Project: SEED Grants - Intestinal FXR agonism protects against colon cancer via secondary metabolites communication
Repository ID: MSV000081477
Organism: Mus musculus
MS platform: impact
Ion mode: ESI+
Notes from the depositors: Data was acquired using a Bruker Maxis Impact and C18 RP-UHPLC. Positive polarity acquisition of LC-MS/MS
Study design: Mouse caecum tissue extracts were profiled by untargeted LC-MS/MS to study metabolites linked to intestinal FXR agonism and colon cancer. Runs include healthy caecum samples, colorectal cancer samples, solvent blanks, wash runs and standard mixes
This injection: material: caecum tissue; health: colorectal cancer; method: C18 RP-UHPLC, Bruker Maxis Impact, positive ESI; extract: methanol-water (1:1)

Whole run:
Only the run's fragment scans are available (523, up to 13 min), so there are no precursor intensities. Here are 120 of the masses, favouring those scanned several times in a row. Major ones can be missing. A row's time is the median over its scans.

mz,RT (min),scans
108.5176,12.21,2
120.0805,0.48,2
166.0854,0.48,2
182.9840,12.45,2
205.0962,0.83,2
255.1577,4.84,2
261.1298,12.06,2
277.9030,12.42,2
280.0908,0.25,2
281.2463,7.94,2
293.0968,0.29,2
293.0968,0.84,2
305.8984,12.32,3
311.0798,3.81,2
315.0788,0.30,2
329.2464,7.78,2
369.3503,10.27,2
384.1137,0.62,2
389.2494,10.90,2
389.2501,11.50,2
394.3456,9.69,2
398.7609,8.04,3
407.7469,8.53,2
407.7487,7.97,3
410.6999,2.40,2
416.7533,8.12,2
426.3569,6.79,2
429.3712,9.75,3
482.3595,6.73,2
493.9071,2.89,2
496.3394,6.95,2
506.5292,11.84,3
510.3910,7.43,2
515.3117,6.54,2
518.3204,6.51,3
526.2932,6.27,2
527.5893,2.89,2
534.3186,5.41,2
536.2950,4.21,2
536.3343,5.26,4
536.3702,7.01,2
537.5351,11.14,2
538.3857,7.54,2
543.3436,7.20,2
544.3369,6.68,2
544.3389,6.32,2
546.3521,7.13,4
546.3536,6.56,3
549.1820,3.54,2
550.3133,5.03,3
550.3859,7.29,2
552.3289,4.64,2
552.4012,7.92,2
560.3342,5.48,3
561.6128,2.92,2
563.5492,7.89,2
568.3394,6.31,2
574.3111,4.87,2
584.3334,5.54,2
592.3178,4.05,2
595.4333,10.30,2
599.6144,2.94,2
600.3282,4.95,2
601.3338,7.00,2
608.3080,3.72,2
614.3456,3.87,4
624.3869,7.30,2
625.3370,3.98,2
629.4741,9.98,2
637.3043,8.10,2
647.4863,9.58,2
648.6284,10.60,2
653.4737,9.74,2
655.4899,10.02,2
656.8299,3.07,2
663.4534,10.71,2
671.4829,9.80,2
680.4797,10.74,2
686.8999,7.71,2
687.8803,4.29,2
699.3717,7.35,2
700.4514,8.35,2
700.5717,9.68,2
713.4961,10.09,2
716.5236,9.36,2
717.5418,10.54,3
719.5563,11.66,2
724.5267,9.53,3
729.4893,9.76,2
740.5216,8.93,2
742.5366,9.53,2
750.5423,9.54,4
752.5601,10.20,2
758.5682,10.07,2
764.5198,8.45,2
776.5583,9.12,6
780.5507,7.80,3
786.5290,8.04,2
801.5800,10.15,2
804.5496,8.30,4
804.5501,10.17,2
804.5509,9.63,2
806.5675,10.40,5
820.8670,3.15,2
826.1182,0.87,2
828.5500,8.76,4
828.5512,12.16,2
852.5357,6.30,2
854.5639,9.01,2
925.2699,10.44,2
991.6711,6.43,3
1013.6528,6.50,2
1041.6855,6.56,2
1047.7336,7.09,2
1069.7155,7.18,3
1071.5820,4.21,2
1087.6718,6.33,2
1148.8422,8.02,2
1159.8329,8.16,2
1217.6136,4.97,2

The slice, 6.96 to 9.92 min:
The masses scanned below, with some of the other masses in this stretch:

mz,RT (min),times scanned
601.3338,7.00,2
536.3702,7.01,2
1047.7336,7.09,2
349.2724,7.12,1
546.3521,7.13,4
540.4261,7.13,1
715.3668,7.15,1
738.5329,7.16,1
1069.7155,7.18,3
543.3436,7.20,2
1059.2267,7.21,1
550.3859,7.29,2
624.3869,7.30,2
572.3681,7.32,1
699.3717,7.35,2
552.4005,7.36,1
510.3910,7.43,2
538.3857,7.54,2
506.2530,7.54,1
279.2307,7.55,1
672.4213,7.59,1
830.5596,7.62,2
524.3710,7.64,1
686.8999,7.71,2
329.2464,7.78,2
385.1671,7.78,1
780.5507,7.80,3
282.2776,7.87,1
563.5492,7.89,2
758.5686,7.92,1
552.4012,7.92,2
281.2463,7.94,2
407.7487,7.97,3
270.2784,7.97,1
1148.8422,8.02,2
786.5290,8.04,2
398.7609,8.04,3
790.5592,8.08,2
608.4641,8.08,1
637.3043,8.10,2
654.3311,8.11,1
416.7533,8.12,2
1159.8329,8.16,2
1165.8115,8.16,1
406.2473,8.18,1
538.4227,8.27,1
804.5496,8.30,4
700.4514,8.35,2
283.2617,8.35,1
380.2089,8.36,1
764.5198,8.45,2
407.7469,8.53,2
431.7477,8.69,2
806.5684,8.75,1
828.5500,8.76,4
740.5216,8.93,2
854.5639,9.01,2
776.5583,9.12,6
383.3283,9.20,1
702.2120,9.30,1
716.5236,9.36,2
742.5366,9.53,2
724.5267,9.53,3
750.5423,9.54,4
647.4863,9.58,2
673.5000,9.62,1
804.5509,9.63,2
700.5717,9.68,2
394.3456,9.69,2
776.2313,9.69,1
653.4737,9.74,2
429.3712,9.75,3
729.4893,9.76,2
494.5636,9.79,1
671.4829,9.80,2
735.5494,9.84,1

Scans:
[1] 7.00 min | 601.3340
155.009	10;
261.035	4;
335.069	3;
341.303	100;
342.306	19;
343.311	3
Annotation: Probably LPI 18:0, C27H53O12P, as [M+H]+.
Assigned peaks: 341.303 C21H41O3+

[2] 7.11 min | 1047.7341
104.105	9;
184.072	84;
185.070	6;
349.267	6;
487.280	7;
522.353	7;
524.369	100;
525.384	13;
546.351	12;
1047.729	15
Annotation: Ion formula probably C52H109N2O14P2+. Another ion of the same compound would help confirm this. Some main peaks are unassigned, so the spectrum may be mixed.

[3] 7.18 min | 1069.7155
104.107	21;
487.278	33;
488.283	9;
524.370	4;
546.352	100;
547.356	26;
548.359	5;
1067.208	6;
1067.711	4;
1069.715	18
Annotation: Composition C52H108N2NaO14P2+; not identified further. Some main peaks are unassigned, so the spectrum may be mixed.

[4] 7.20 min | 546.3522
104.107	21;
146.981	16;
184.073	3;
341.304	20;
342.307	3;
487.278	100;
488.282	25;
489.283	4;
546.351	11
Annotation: Lipid LPC 18:0 (C26H54NO7P, [M+Na]+), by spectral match. Branching and the place of the chain on the backbone are not determined.
Assigned peaks: 546.351 C26H54NNaO7P+ precursor; 487.278 C23H45NaO7P+; 341.304 C21H41O3+; 146.981 C2H5NaO4P+; 104.107 C5H14NO+

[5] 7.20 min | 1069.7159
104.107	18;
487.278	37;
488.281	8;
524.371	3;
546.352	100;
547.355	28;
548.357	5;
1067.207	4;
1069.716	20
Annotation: Elutes with scan 4, and the two masses fit one molecule, C26H54NO7P, as [M+Na]+ there and [2M+Na]+ here. That would make the ion C52H108N2NaO14P2+.

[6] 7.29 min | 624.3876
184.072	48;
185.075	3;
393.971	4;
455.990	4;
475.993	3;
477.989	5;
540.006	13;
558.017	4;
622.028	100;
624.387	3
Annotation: Ion formula probably C30H59NO10P+. Some main peaks are unassigned, so the spectrum may be mixed.

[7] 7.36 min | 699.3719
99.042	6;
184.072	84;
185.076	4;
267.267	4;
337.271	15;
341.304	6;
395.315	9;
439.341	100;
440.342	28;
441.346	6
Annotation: Candidate ion formulas, none certain: C41H49F2N4O4+ 0.35; C38H50F3N4O5+ 0.32.

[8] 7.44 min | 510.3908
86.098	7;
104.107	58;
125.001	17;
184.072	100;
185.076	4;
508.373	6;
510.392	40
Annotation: Probably LPC O-18:0, C26H56NO6P, as [M+H]+.
Assigned peaks: 510.392 C26H57NO6P+ precursor; 104.107 C5H14NO+

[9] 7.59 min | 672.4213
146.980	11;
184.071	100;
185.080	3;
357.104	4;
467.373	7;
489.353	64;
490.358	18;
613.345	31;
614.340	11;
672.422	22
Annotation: Composition C33H64NNaO9P+; not identified further. Class: Glycerophospholipids.
Assigned peaks: 672.422 C33H64NNaO9P+ precursor; 614.340 C29H54NNaO9P+; 613.345 C30H55NaO9P+; 146.980 C3HNO6+•

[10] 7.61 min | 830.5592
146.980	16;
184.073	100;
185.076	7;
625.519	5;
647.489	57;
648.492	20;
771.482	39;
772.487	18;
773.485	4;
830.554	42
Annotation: Composition C46H82NNaO8P+; not identified further.
Assigned peaks: 625.519 C41H69O4+

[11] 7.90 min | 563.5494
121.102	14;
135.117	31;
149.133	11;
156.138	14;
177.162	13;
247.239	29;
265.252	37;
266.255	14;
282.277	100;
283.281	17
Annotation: Composition C36H71N2O2+; not identified further. A better scan would help confirm this.
Assigned peaks: 282.277 C18H36NO+; 265.252 C18H33O+; 247.239 C18H31+; 156.138 C9H18NO+; 149.133 C11H17+; 135.117 C10H15+

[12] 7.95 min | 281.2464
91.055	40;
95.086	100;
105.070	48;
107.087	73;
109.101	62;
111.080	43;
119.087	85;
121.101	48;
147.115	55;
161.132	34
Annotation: Composition C18H33O2+; not identified further. A better scan would help confirm this.

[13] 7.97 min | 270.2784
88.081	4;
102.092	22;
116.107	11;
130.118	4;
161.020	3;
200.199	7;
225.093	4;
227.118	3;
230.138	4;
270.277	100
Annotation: Ion C17H36NO+, likely [M+H]+ of C17H35NO; structure open.
Chance of each structure for C17H35NO [M+H]+: N-dodecylpentanamide, CCCCCCCCCCCCNC(=O)CCCC 29%; amylamine-C12:0, CCCCCCCCCCCC(=O)NCCCCC 9%; not listed 62%
Assigned peaks: 270.277 C17H36NO+ precursor; 200.199 C12H26NO+; 116.107 C6H14NO+; 102.092 C5H12NO+

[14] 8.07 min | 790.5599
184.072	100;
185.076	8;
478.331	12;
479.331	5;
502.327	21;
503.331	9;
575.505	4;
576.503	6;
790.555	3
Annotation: Probably PC 34:2;O2, C42H80NO10P, as [M+H]+.
Assigned peaks: 502.327 C26H49NO6P+; 478.331 C24H49NO6P+

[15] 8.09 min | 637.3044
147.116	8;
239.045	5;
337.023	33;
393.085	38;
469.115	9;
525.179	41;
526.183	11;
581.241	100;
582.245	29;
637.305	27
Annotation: Ion formula probably C33H51O8P2+.
Chance of each structure for C33H50O8P2 [M+H]+: CC(C)(C)c1ccc(OP2(=O)OCC3(CO2)COP(=O)(Oc2ccc(C(C)(C)C)cc2C(C)(C)C)OC3)c(C(C)(C)C)c1 47%; not listed 53%
Assigned peaks: 637.305 C33H51O8P2+ precursor; 581.241 C29H43O8P2+; 525.179 C25H35O8P2+; 469.115 C21H27O8P2+; 393.085 C15H23O8P2+; 147.116 C11H15+

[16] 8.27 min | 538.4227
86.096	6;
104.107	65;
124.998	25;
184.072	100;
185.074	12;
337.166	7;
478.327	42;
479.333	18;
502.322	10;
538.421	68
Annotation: Ion C28H61NO6P+, likely [M+H]+ of C28H60NO6P; structure open. Class: Glycerophospholipids.
Assigned peaks: 538.421 C28H61NO6P+ precursor; 104.107 C5H14NO+; 86.096 C5H12N+

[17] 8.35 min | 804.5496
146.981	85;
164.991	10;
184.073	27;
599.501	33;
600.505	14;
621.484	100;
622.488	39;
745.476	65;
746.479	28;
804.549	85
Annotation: Ion C44H80NNaO8P+, likely [M+Na]+ of C44H80NO8P; structure open.
Assigned peaks: 804.549 C44H80NNaO8P+ precursor; 745.476 C41H71NaO8P+; 164.991 C2H7NaO5P+; 146.981 C2H5NaO4P+

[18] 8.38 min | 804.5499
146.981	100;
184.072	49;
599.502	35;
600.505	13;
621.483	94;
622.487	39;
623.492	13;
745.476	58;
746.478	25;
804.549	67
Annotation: Ion C44H80NNaO8P+, likely [M+Na]+ of C44H80NO8P; structure open.
Assigned peaks: 804.549 C44H80NNaO8P+ precursor; 745.476 C41H71NaO8P+; 146.981 C2H5NaO4P+

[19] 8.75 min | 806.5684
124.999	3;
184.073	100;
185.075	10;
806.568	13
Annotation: PC 38:6, C46H80NO8P, [M+H]+; phosphatidylcholine by its class-specific fragments.

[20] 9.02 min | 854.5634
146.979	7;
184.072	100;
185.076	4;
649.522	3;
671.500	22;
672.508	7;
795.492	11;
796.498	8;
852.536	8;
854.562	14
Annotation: Composition C48H82NNaO8P+; not identified further.
Assigned peaks: 854.562 C48H82NNaO8P+ precursor; 795.492 C45H73NaO8P+

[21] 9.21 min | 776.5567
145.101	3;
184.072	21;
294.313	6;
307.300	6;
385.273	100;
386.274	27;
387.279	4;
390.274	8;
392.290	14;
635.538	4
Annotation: Tentative: PE O-40:7 (C45H78NO7P, [M+H]+).
Assigned peaks: 392.290 C20H43NO4P+; 307.300 C21H39O+; 294.313 C20H40N+; 145.101 C11H13+

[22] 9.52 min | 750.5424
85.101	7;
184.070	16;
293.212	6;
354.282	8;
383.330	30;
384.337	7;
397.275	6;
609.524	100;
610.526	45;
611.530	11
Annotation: Composition C43H77NO7P+; not identified further.
Assigned peaks: 609.524 C41H69O3+; 383.330 C27H43O+; 293.212 C18H29O3+; 85.101 C6H13+

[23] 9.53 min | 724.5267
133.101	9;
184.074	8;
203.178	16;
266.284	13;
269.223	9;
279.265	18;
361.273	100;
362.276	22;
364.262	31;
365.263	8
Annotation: Composition C41H75NO7P+; not identified further.
Assigned peaks: 361.273 C23H37O3+; 266.284 C18H36N+; 203.178 C15H23+; 133.101 C10H13+

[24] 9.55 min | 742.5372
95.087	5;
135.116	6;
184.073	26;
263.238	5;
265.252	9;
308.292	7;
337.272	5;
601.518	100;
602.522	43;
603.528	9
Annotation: Composition C41H77NO8P+; not identified further. Class: Glycerophospholipids.
Assigned peaks: 601.518 C39H69O4+; 337.272 C21H37O3+; 308.292 C20H38NO+; 265.252 C18H33O+; 135.116 C10H15+

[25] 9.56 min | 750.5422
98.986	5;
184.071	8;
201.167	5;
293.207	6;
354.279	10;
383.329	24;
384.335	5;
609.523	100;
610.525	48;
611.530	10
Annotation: Composition C43H77NO7P+; not identified further.
Assigned peaks: 609.523 C41H69O3+; 383.329 C27H43O+; 354.279 C24H36NO+

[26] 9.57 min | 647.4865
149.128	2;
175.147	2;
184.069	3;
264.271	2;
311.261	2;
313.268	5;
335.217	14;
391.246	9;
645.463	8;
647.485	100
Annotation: Fragments with one fitting formula: 149.128 C6H17N2O2+.

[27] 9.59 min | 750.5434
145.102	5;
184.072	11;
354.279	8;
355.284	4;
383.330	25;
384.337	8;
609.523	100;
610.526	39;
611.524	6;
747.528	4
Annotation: Composition C43H77NO7P+; not identified further. Class: Glycerophospholipids.
Assigned peaks: 609.523 C41H69O3+; 383.330 C27H43O+; 355.284 C21H39O4+; 354.279 C24H36NO+; 145.102 C11H13+

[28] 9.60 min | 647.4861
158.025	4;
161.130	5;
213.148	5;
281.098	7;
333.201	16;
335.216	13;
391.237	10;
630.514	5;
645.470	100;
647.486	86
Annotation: Ion formula probably C37H68NaO7+.

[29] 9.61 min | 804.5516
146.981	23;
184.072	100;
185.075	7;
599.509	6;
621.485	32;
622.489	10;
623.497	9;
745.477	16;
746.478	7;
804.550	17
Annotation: [M+H]+ of PC 38:7, C46H78NO8P.
Assigned peaks: 804.550 C46H79NO8P+ precursor; 745.477 C43H70O8P+

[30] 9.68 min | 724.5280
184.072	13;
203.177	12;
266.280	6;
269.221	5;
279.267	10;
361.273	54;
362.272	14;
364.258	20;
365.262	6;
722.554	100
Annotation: Composition C41H75NO7P+; not identified further.
Assigned peaks: 364.258 C18H39NO4P+; 361.273 C23H37O3+; 279.267 C19H35O+; 203.177 C15H23+

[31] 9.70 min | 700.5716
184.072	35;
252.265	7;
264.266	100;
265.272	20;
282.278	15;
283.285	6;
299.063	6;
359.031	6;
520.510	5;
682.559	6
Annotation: HexCer 18:1;O2/16:0, C40H77NO8, [M+H]+; hexosylceramide by its class-specific fragments. Double-bond positions are not determined.
Assigned peaks: 682.559 C40H76NO7+; 520.510 C34H66NO2+; 282.278 C18H36NO+; 264.266 C18H34N+

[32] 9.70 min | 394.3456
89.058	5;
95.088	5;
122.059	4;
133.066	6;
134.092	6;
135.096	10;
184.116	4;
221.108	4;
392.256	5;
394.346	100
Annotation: Composition C28H44N+; not identified further. A better scan would help confirm this.

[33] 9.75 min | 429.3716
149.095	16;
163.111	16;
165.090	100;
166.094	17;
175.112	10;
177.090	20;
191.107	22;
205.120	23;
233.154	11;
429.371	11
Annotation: Composition C29H49O2+; not identified further.
Chance of each structure for C29H48O2 [M+H]+: Cc1c(C)c2c(c(C)c1O)CCC(C)(C=CCC(C)CCCC(C)CCCC(C)C)O2 26%; not listed 74%
Assigned peaks: 429.371 C29H49O2+ precursor; 233.154 C15H21O2+; 205.120 C13H17O2+; 191.107 C12H15O2+; 177.090 C11H13O2+; 175.112 C12H15O+; 165.090 C10H13O2+; 163.111 C11H15O+; 149.095 C10H13O+

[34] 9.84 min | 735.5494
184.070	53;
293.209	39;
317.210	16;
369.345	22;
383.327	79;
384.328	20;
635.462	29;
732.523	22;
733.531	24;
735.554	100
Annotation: No confident match or formula.

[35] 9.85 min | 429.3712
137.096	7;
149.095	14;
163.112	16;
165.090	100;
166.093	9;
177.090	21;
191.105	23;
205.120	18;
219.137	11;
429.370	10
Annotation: Ion C29H49O2+, likely [M+H]+ of C29H48O2; structure open. Class: Prenol lipids.
Assigned peaks: 429.370 C29H49O2+ precursor; 219.137 C14H19O2+; 191.105 C12H15O2+; 177.090 C11H13O2+; 165.090 C10H13O2+; 163.112 C11H15O+; 149.095 C10H13O+; 137.096 C9H13O+

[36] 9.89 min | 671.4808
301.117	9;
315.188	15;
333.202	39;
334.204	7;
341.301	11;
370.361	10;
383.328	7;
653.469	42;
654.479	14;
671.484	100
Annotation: Neutral losses: H2O to 653.469.

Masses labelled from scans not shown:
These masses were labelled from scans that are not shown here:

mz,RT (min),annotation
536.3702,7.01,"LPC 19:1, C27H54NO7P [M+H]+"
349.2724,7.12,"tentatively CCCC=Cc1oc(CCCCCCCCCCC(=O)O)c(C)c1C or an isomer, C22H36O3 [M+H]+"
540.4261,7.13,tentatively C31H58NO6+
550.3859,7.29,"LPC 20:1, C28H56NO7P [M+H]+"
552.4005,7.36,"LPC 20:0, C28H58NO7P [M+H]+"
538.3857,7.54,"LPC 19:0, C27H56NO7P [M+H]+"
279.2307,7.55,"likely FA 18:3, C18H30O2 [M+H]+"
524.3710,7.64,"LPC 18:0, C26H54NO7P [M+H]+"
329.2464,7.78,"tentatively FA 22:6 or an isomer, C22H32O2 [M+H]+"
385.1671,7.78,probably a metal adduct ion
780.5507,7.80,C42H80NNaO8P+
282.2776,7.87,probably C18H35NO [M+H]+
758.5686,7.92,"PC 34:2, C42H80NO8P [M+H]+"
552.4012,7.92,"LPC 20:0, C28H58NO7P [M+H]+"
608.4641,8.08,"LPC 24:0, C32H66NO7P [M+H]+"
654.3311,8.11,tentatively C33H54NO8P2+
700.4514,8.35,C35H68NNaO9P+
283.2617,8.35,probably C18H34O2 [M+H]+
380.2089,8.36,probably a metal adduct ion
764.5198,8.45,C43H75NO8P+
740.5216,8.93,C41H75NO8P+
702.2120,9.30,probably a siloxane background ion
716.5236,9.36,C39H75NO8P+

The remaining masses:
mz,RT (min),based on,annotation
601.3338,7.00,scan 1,"likely LPI 18:0, C27H53O12P [M+H]+"
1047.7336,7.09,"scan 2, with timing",probably [2M+H]+ of the molecule that gives 546.3521 (putatively LPC 18:0)
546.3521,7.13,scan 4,"putatively LPC 18:0, C26H54NO7P [M+Na]+"
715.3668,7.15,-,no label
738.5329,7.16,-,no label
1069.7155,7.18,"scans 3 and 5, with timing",probably [2M+Na]+ of the molecule that gives 546.3521 (putatively LPC 18:0)
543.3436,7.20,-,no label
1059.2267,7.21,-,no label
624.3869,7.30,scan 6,tentatively C30H59NO10P+ (the spectrum may be mixed)
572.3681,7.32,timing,probably [M+Na]+ of the molecule that gives 550.3859 (LPC 20:1)
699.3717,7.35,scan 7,no label
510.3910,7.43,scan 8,"likely LPC O-18:0, C26H56NO6P [M+H]+"
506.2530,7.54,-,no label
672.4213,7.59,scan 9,C33H64NNaO9P+
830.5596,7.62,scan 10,C46H82NNaO8P+
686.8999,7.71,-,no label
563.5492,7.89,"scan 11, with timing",probably [2M+H]+ of the molecule that gives 282.2776 (C18H35NO)
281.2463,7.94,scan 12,probably C18H33O2+
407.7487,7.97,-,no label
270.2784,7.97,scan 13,probably C17H35NO [M+H]+
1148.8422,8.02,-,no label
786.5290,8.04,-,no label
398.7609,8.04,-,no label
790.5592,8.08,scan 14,"likely PC 34:2;O2, C42H80NO10P [M+H]+"
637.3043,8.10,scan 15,tentatively C33H51O8P2+
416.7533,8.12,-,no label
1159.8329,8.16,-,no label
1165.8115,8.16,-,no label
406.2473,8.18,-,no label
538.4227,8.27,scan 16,probably C28H60NO6P [M+H]+
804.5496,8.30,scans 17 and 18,probably C44H80NO8P [M+Na]+
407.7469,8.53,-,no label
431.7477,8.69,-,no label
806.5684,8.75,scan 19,"PC 38:6, C46H80NO8P [M+H]+"
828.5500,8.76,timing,probably [M+Na]+ of the molecule that gives 806.5684 (PC 38:6)
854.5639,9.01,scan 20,C48H82NNaO8P+
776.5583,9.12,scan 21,"tentatively PE O-40:7 or an isomer, C45H78NO7P [M+H]+"
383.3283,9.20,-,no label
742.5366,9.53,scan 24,C41H77NO8P+
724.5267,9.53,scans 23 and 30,C41H75NO7P+
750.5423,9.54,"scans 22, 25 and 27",C43H77NO7P+
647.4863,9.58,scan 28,tentatively C37H68NaO7+
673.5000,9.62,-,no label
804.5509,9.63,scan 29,"PC 38:7, C46H78NO8P [M+H]+"
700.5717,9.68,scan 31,"HexCer 18:1;O2/16:0, C40H77NO8 [M+H]+"
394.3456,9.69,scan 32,probably C28H44N+
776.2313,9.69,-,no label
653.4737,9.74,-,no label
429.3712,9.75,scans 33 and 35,probably C29H48O2 [M+H]+
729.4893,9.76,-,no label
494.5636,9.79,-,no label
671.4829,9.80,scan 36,no label
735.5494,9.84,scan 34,no label

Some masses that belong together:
- At 7.13 min, 3 masses probably come from one molecule, putatively LPC 18:0 (C26H54NO7P): 546.3521 [M+Na]+, 1047.7336 [2M+H]+ and 1069.7155 [2M+Na]+.
- At 7.29 min, 2 masses probably come from one molecule, LPC 20:1 (C28H56NO7P): 550.3859 [M+H]+ and 572.3681 [M+Na]+.
- At 7.87 min, 2 masses probably come from one molecule, C18H35NO: 282.2776 [M+H]+ and 563.5492 [2M+H]+.
- At 8.75 min, 2 masses probably come from one molecule, PC 38:6 (C46H80NO8P): 806.5684 [M+H]+ and 828.5500 [M+Na]+.